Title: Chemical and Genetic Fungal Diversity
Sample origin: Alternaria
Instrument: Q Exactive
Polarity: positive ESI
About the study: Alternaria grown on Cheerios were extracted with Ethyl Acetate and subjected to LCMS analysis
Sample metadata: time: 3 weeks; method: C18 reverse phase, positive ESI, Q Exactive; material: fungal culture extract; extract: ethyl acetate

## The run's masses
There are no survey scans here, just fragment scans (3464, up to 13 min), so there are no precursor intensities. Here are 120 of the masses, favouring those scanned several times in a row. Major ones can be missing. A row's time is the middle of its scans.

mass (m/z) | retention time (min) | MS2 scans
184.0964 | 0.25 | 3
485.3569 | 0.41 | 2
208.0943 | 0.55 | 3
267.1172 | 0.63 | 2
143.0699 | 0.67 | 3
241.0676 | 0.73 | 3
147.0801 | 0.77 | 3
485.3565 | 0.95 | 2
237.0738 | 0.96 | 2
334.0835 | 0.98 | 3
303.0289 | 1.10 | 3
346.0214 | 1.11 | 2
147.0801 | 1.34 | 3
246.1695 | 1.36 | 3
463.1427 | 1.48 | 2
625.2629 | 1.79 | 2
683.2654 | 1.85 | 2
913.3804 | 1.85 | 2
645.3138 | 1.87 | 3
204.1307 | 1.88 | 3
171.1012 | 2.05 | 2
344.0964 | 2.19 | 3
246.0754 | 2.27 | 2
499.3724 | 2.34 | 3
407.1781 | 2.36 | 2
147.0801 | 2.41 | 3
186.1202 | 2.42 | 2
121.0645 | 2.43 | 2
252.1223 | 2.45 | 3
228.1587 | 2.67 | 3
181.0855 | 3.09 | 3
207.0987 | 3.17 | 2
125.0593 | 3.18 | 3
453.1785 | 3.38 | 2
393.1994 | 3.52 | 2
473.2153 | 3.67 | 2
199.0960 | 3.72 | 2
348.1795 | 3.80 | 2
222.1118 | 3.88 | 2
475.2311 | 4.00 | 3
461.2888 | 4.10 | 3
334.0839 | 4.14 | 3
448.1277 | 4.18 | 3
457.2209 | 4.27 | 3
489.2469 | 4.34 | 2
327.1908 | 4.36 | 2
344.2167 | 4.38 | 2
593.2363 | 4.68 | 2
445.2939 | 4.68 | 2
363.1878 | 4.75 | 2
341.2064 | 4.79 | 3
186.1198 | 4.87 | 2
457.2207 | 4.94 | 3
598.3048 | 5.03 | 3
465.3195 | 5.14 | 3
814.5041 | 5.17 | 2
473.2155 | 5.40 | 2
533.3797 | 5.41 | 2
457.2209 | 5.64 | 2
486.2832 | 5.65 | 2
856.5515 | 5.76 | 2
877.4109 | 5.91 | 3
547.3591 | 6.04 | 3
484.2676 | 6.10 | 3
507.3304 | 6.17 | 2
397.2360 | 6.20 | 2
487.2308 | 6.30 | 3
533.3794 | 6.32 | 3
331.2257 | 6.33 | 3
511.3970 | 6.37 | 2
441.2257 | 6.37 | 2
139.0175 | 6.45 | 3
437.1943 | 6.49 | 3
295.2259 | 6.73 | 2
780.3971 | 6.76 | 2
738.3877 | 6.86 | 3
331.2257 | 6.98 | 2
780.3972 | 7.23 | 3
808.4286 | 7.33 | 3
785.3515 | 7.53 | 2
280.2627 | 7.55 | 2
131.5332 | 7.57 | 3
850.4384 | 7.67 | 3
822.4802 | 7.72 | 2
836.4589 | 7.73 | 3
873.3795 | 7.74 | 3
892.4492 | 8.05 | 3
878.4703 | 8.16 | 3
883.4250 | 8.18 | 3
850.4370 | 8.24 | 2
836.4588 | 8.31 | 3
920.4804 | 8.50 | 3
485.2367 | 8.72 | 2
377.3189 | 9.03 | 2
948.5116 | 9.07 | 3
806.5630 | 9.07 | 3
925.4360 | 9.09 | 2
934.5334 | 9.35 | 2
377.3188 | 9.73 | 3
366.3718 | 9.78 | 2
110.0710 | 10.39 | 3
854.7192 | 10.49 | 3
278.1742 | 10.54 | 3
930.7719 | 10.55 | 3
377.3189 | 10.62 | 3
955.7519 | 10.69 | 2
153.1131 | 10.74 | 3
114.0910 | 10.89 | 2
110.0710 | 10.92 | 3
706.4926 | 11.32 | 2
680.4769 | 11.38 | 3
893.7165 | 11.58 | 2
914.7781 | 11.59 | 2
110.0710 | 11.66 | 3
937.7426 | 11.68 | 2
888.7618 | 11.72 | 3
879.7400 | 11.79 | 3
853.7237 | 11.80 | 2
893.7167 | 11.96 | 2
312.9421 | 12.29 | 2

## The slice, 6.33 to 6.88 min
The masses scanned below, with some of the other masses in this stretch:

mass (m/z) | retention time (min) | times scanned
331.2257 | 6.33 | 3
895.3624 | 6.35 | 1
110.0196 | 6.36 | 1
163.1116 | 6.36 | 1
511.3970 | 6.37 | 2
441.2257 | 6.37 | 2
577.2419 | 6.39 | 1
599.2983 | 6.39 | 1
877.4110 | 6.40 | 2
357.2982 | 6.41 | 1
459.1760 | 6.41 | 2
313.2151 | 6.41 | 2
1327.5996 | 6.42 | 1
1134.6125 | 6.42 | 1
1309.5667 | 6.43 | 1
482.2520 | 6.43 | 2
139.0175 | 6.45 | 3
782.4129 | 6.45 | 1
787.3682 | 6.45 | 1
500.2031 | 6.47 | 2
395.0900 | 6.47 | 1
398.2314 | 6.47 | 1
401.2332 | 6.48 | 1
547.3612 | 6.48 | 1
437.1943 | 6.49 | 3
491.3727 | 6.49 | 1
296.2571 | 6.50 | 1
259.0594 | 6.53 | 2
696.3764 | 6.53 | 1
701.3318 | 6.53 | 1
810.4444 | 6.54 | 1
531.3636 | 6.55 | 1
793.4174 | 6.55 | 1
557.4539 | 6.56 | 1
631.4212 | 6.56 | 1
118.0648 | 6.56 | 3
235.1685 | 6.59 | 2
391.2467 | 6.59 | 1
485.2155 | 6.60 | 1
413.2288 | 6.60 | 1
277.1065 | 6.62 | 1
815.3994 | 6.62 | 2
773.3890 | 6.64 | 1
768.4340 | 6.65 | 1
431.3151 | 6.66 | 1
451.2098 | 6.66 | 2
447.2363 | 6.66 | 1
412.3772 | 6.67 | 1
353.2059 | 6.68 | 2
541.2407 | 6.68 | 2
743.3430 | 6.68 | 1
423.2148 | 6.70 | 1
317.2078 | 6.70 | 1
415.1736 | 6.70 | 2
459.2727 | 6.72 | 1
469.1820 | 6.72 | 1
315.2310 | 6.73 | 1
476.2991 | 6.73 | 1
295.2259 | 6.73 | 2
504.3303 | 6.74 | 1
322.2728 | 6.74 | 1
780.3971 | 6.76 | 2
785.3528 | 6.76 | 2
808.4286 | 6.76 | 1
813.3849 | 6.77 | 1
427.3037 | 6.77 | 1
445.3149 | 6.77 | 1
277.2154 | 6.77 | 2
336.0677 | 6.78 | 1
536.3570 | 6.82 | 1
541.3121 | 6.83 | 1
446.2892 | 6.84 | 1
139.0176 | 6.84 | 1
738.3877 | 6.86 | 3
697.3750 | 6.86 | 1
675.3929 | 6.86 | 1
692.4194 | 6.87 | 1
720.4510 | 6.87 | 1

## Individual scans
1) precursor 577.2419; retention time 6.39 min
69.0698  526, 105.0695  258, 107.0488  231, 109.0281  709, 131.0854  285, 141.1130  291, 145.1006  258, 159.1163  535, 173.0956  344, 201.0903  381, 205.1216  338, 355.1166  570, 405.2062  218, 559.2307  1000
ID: Neutral losses: H2O to 559.2307. Tentative composition C33H37O9+. This ion alone may not settle the call. Estimated probability 0.60.

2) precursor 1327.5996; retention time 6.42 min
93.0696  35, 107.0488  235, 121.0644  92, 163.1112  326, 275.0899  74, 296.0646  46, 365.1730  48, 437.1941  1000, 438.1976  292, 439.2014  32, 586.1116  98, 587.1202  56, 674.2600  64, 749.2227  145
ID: Small ions: 163.1112 C11H15O+, 121.0644 C8H9O+, 107.0488 C7H7O+.

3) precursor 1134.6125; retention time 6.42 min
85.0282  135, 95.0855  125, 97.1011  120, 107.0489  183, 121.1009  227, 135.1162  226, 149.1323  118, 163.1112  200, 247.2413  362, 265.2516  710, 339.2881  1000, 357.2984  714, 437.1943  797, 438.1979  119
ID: Small ions: 163.1112 C11H15O+, 135.1162 C10H15+, 121.1009 C9H13+, 107.0489 C7H7O+, 85.0282 C4H5O2+.

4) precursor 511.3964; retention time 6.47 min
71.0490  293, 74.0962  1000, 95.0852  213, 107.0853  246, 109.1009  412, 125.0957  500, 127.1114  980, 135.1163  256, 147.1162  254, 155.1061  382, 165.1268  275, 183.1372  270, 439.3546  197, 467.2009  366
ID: Likely formula C30H54O6 ([M+H]+, ion C30H55O6+). Estimated probability 0.91.

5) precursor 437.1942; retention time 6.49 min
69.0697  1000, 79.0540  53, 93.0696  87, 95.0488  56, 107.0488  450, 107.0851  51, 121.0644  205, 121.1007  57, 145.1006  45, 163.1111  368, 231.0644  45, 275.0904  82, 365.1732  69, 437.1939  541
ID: Tentative composition C26H29O6+. Estimated probability 0.56.

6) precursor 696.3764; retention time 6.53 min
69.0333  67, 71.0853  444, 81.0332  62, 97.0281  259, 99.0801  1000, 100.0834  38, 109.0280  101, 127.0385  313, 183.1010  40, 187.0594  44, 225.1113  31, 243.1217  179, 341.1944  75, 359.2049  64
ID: Fragment formulas: 127.0385 C6H7O3+, 99.0801 C6H11O+, 97.0281 C5H5O2+, 71.0853 C5H11+. Likely formula C32H54O15 ([M+NH4]+, ion C32H58NO15+). Estimated probability 0.83.

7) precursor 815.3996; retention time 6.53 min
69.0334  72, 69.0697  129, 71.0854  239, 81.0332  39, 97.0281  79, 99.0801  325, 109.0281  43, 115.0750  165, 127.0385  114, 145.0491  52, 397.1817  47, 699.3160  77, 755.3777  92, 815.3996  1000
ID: Neutral losses: C2H4O2 to 755.3777. Likely formula C38H64O17 ([M+Na]+, ion C38H64NaO17+). This ion alone may not settle the call. Estimated probability 0.75.

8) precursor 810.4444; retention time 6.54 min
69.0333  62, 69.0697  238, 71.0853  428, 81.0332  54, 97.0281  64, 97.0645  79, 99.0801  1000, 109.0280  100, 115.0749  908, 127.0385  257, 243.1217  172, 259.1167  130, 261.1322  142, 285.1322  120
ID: Likely formula C38H64O17 ([M+NH4]+, ion C38H68NO17+). Estimated probability 0.80. Class: Saccharolipids.

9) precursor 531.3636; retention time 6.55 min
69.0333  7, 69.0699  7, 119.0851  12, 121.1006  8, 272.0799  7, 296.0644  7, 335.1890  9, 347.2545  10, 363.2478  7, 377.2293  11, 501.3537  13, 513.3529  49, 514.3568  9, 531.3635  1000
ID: Neutral losses: H2O to 513.3529, CH2O to 501.3537. Tentative composition C30H52NaO6+. Estimated probability 0.83.

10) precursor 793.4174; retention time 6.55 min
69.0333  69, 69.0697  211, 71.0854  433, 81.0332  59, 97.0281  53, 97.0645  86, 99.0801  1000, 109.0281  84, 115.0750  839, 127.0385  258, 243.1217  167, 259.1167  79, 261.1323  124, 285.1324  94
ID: Elutes with scan 7, and the two masses fit one molecule, C38H64O17, as [M+Na]+ there and [M+H]+ here. So this ion is probably C38H65O17+.

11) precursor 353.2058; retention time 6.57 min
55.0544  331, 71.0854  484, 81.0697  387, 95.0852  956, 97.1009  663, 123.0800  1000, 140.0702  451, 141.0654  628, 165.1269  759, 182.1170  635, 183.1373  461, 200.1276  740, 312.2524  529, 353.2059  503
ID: Candidate ion formulas, none certain: C18H29N2O5+, score 0.66. Under C18H29N2O5+: fragments: 165.1269 C11H17O+, 123.0800 C8H11O+, 95.0852 C7H11+.

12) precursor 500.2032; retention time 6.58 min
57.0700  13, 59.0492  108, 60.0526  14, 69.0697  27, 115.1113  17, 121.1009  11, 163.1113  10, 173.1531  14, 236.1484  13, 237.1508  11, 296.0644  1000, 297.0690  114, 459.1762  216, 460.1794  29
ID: Tentative composition C28H31NNaO6+. This ion alone may not settle the call. Estimated probability 0.62.

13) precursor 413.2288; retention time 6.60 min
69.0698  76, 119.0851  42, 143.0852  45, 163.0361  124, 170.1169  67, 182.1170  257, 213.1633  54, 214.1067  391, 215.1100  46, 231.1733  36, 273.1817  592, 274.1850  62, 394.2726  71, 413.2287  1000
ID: The ion is C23H34NaO5+. This scan alone may not settle the call.

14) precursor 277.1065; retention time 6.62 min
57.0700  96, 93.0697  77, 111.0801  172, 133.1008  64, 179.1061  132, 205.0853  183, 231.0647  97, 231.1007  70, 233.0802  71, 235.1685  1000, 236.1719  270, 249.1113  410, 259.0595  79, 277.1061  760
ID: Neutral losses: CO to 249.1113. Tentative composition C15H17O5+.

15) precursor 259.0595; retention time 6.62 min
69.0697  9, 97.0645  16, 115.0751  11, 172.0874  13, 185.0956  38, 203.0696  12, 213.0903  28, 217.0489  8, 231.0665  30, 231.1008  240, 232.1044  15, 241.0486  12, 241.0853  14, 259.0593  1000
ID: Peaks explained: 241.0486 C14H9O4+, 203.0696 C12H11O3+. Likely formula C14H10O5 ([M+H]+, ion C14H11O5+).

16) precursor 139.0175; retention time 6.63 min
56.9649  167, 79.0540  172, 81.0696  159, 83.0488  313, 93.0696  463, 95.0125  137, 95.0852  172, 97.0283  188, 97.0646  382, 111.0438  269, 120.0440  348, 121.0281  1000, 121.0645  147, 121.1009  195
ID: Reads as calcium adduct ion (CaC4H7N2O+). This scan alone may not settle the call. Estimated probability 0.77.

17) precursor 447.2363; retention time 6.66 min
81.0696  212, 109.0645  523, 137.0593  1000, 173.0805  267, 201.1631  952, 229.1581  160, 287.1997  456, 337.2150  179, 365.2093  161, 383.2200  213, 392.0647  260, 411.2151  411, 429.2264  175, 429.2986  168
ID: Assigned product ions: 411.2151 C25H31O5+, 287.1997 C19H27O2+, 201.1631 C15H21+, 173.0805 C8H13O4+, 137.0593 C8H9O2+, 109.0645 C7H9O+. The ion is C25H35O7+. Estimated probability 0.98.

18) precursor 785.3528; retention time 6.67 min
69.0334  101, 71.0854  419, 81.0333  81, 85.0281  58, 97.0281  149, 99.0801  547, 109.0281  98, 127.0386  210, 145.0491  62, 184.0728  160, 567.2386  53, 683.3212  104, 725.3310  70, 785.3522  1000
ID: Neutral losses: C2H4O2 to 725.3310. Likely formula C36H58O17 ([M+Na]+, ion C36H58NaO17+). Estimated probability 0.79.

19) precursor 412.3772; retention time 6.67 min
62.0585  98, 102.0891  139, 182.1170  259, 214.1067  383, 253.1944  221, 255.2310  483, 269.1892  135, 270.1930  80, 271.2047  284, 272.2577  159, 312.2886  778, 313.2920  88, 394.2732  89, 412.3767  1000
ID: Likely formula C25H49NO3 ([M+H]+, ion C25H50NO3+). Estimated probability 0.84. Class: Fatty Acyls. This scan alone may not settle the call.
Chance of each structure for C25H49NO3 [M+H]+:
CCCCCCCCCCCCCC(=O)OCCN1C(C)(C)CC(O)CC1(C)C (in silico) (0.16)
other (0.84)

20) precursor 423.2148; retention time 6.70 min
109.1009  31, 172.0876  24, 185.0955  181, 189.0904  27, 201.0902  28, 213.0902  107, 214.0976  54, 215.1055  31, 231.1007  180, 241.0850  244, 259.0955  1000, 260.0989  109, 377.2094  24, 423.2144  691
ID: Tentative composition C26H31O5+. This ion alone may not settle the call. Estimated probability 0.62.

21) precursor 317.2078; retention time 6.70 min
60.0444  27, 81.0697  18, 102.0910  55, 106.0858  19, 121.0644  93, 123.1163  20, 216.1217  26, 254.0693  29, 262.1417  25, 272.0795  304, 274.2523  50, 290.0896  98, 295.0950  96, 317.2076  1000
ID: Tentative composition C18H30NaO3+. This scan alone may not settle the call.

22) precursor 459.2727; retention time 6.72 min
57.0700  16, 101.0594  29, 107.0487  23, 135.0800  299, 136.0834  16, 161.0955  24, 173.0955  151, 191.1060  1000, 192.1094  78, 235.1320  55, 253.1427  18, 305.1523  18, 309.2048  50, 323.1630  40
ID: [M+H]+ of C27H38O6, probably CCCCOCCOCC(O)COc1ccc(C(C)(C)c2ccc(OCC3CO3)cc2)cc1. Estimated probability 0.71. Class: Benzene and substituted derivatives.
Chance of each structure for C27H38O6 [M+H]+:
CCCCOCCOCC(O)COc1ccc(C(C)(C)c2ccc(OCC3CO3)cc2)cc1 (0.71)
other (0.29)

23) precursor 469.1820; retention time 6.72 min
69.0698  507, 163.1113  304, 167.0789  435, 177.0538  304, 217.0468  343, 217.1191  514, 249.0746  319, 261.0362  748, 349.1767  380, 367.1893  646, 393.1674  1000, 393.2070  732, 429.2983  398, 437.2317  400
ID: Likely formula C24H30O8 ([M+Na]+, ion C24H30NaO8+). Estimated probability 0.92.

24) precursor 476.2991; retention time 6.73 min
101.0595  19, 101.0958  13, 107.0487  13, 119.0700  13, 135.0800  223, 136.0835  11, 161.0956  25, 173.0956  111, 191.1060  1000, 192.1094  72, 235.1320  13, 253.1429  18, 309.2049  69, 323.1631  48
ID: Comes out with scan 22, and the two masses fit one molecule, C27H38O6, as [M+H]+ there and [M+NH4]+ here. Assigned product ions: 191.1060 C12H15O2+, 135.0800 C9H11O+. [M+NH4]+ of C27H38O6, probably CCCCOCCOCC(O)COc1ccc(C(C)(C)c2ccc(OCC3CO3)cc2)cc1. Estimated probability 0.78. Class: Benzene and substituted derivatives.
Chance of each structure for C27H38O6 [M+NH4]+:
CCCCOCCOCC(O)COc1ccc(C(C)(C)c2ccc(OCC3CO3)cc2)cc1 (0.78)
other (0.22)

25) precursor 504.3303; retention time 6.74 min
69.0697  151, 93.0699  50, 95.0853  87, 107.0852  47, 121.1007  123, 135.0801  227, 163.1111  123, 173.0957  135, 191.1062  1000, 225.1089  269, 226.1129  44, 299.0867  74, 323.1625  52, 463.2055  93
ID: Tentative composition C29H46NO6+. Estimated probability 0.68.

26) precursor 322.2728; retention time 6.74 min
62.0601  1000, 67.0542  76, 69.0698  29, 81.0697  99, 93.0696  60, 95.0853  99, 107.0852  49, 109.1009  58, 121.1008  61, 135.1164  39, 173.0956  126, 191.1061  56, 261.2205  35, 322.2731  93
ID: A weak lead: NAE 18:3, C20H35NO2, [M+H]+. Estimated probability 0.97.

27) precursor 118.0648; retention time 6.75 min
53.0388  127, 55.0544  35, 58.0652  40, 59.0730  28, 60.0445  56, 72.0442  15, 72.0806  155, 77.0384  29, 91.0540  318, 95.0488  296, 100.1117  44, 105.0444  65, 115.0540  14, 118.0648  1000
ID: Neutral losses: HCN to 91.0540. Assigned product ions: 91.0540 C7H7+, 77.0384 C6H5+, 53.0388 C4H5+. The ion is C8H8N+.

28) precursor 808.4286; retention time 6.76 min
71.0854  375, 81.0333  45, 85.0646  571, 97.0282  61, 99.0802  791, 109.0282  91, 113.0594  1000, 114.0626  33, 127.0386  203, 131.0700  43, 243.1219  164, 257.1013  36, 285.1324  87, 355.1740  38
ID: Tentative composition C38H66NO17+. Estimated probability 0.63.

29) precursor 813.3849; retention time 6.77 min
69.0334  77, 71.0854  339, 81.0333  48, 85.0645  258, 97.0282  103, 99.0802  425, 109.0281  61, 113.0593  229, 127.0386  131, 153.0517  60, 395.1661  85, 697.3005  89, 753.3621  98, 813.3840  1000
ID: Neutral losses: C2H4O2 to 753.3621. Likely formula C38H62O17 ([M+Na]+, ion C38H62NaO17+). Estimated probability 0.73.

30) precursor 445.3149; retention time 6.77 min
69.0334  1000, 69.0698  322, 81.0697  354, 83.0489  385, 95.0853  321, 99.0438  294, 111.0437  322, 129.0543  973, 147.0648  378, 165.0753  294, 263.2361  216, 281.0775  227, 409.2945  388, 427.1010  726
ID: Neutral losses: 2 H2O to 409.2945. A weak lead: FA 18:2 ester of mannitol, C24H44O7, [M+H]+. Estimated probability 0.51.

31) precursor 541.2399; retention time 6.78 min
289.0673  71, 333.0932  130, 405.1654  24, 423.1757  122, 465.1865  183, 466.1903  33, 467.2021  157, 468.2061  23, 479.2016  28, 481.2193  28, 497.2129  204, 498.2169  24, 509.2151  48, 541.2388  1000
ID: Likely formula C28H38O9 ([M+Na]+, ion C28H38NaO9+). Estimated probability 0.94.

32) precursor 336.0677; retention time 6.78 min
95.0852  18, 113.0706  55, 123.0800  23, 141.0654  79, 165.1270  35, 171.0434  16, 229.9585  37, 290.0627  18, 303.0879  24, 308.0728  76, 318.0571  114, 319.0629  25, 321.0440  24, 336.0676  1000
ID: Neutral losses: H2O to 318.0571, CO to 308.0728, CH2O2 to 290.0627. Small ions: 123.0800 C8H11O+, 113.0706 C5H9N2O+, 95.0852 C7H11+.

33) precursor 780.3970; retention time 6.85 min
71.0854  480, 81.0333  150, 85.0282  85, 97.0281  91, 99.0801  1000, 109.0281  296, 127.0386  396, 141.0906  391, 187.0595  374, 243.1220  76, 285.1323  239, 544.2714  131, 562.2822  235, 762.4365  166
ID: Appears at about the same time as scan 18, and the two masses fit one molecule, C36H58O17, as [M+Na]+ there and [M+NH4]+ here. That would make the ion C36H62NO17+.

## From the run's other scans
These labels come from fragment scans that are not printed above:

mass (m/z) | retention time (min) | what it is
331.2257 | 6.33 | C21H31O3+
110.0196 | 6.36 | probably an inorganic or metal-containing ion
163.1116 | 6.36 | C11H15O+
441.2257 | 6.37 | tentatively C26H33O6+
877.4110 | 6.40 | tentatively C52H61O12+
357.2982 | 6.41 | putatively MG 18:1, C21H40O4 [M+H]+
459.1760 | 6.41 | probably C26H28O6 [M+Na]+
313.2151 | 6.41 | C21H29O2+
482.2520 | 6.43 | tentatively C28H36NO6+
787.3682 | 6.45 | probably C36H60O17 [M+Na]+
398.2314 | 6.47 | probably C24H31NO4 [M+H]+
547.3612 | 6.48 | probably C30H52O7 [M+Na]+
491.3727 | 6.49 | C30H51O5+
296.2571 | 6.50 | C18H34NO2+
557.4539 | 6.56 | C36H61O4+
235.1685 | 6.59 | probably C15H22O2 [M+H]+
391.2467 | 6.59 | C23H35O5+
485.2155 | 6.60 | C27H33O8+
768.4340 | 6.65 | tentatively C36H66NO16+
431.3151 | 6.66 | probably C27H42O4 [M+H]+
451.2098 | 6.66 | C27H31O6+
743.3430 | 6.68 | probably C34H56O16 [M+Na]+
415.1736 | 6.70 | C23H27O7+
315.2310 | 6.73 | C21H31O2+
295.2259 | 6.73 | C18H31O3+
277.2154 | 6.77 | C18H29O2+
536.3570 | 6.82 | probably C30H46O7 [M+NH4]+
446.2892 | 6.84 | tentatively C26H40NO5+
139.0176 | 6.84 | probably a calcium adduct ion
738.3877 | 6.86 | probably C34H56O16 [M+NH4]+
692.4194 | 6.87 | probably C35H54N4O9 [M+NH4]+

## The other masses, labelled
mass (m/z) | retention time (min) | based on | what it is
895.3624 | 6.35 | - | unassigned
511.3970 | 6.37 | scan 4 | probably C30H54O6 [M+H]+
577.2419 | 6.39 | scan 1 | tentatively C33H37O9+
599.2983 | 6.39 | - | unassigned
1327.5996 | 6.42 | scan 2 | unassigned
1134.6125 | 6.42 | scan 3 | unassigned
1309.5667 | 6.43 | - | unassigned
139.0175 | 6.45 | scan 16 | probably a calcium adduct ion
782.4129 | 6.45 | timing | probably [M+NH4]+ of the molecule that gives 787.3682 (C36H60O17)
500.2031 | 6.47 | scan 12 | tentatively C28H31NNaO6+
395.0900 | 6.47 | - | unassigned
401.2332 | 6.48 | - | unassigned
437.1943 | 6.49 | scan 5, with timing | probably [M+H]+ of the molecule that gives 459.1760 (C26H28O6)
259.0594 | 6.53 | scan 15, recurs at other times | probably C14H10O5 [M+H]+ (perhaps background, or a peak's tail)
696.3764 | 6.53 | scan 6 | probably C32H54O15 [M+NH4]+
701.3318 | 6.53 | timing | probably [M+Na]+ of the molecule that gives 696.3764 (C32H54O15)
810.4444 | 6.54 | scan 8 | probably C38H64O17 [M+NH4]+
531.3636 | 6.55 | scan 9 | tentatively C30H52NaO6+
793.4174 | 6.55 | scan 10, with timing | probably [M+H]+ of the molecule that gives 810.4444 (C38H64O17)
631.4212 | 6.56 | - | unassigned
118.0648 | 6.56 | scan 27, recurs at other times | probably C8H8N+ (perhaps background, or a peak's tail)
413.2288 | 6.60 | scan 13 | probably C23H34NaO5+
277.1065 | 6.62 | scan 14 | tentatively C15H17O5+
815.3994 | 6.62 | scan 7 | probably C38H64O17 [M+Na]+
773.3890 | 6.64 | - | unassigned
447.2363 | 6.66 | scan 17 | C25H35O7+
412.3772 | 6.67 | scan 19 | probably C25H49NO3 [M+H]+
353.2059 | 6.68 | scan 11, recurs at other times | unassigned (perhaps background, or a peak's tail)
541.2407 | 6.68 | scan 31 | probably C28H38O9 [M+Na]+
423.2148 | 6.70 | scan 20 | tentatively C26H31O5+
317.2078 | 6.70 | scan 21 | tentatively C18H30NaO3+
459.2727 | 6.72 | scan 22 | likely CCCCOCCOCC(O)COc1ccc(C(C)(C)c2ccc(OCC3CO3)cc2)cc1, C27H38O6 [M+H]+, usually a lab contaminant
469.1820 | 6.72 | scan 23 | probably C24H30O8 [M+Na]+
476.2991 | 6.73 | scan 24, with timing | probably [M+NH4]+ of the molecule that gives 459.2727 (C27H38O6), usually a lab contaminant
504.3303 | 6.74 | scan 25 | tentatively C29H46NO6+
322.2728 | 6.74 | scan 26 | tentatively NAE 18:3, C20H35NO2 [M+H]+
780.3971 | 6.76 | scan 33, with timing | probably [M+NH4]+ of the molecule that gives 785.3528 (C36H58O17)
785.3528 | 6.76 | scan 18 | probably C36H58O17 [M+Na]+
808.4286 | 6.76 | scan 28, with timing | probably [M+NH4]+ of the molecule that gives 813.3849 (C38H62O17)
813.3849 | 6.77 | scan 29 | probably C38H62O17 [M+Na]+
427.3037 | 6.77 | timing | probably [M+H-H2O]+ of the molecule that gives 445.3149 (tentatively FA 18:2 ester of mannitol)
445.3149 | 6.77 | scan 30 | tentatively FA 18:2 ester of mannitol, C24H44O7 [M+H]+
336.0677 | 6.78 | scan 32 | unassigned
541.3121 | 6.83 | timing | probably [M+Na]+ of the molecule that gives 536.3570 (C30H46O7)
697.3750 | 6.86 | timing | probably [M+Na]+ of the molecule that gives 692.4194 (C35H54N4O9)
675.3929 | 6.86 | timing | probably [M+H]+ of the molecule that gives 692.4194 (C35H54N4O9)
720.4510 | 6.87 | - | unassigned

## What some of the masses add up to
- At 6.41 min, 2 masses probably come from one molecule, C26H28O6: 459.1760 [M+Na]+ and 437.1943 [M+H]+.
- At 6.45 min, 2 masses probably come from one molecule, C36H60O17: 787.3682 [M+Na]+ and 782.4129 [M+NH4]+.
- At 6.53 min, 2 masses probably come from one molecule, C32H54O15: 696.3764 [M+NH4]+ and 701.3318 [M+Na]+.
- At 6.54 min, 2 masses probably come from one molecule, C38H64O17: 810.4444 [M+NH4]+ and 793.4174 [M+H]+.
- At 6.72 min, 2 masses probably come from one molecule, likely CCCCOCCOCC(O)COc1ccc(C(C)(C)c2ccc(OCC3CO3)cc2)cc1 (C27H38O6), usually a lab contaminant: 459.2727 [M+H]+ and 476.2991 [M+NH4]+.
- At 6.76 min, 2 masses probably come from one molecule, C36H58O17: 785.3528 [M+Na]+ and 780.3971 [M+NH4]+.
- At 6.77 min, 2 masses probably come from one molecule, C38H62O17: 813.3849 [M+Na]+ and 808.4286 [M+NH4]+.
- At 6.77 min, 2 masses probably come from one molecule, tentatively FA 18:2 ester of mannitol (C24H44O7): 445.3149 [M+H]+ and 427.3037 [M+H-H2O]+.
- At 6.82 min, 2 masses probably come from one molecule, C30H46O7: 536.3570 [M+NH4]+ and 541.3121 [M+Na]+.
- At 6.87 min, 3 masses probably come from one molecule, C35H54N4O9: 692.4194 [M+NH4]+, 675.3929 [M+H]+ and 697.3750 [M+Na]+.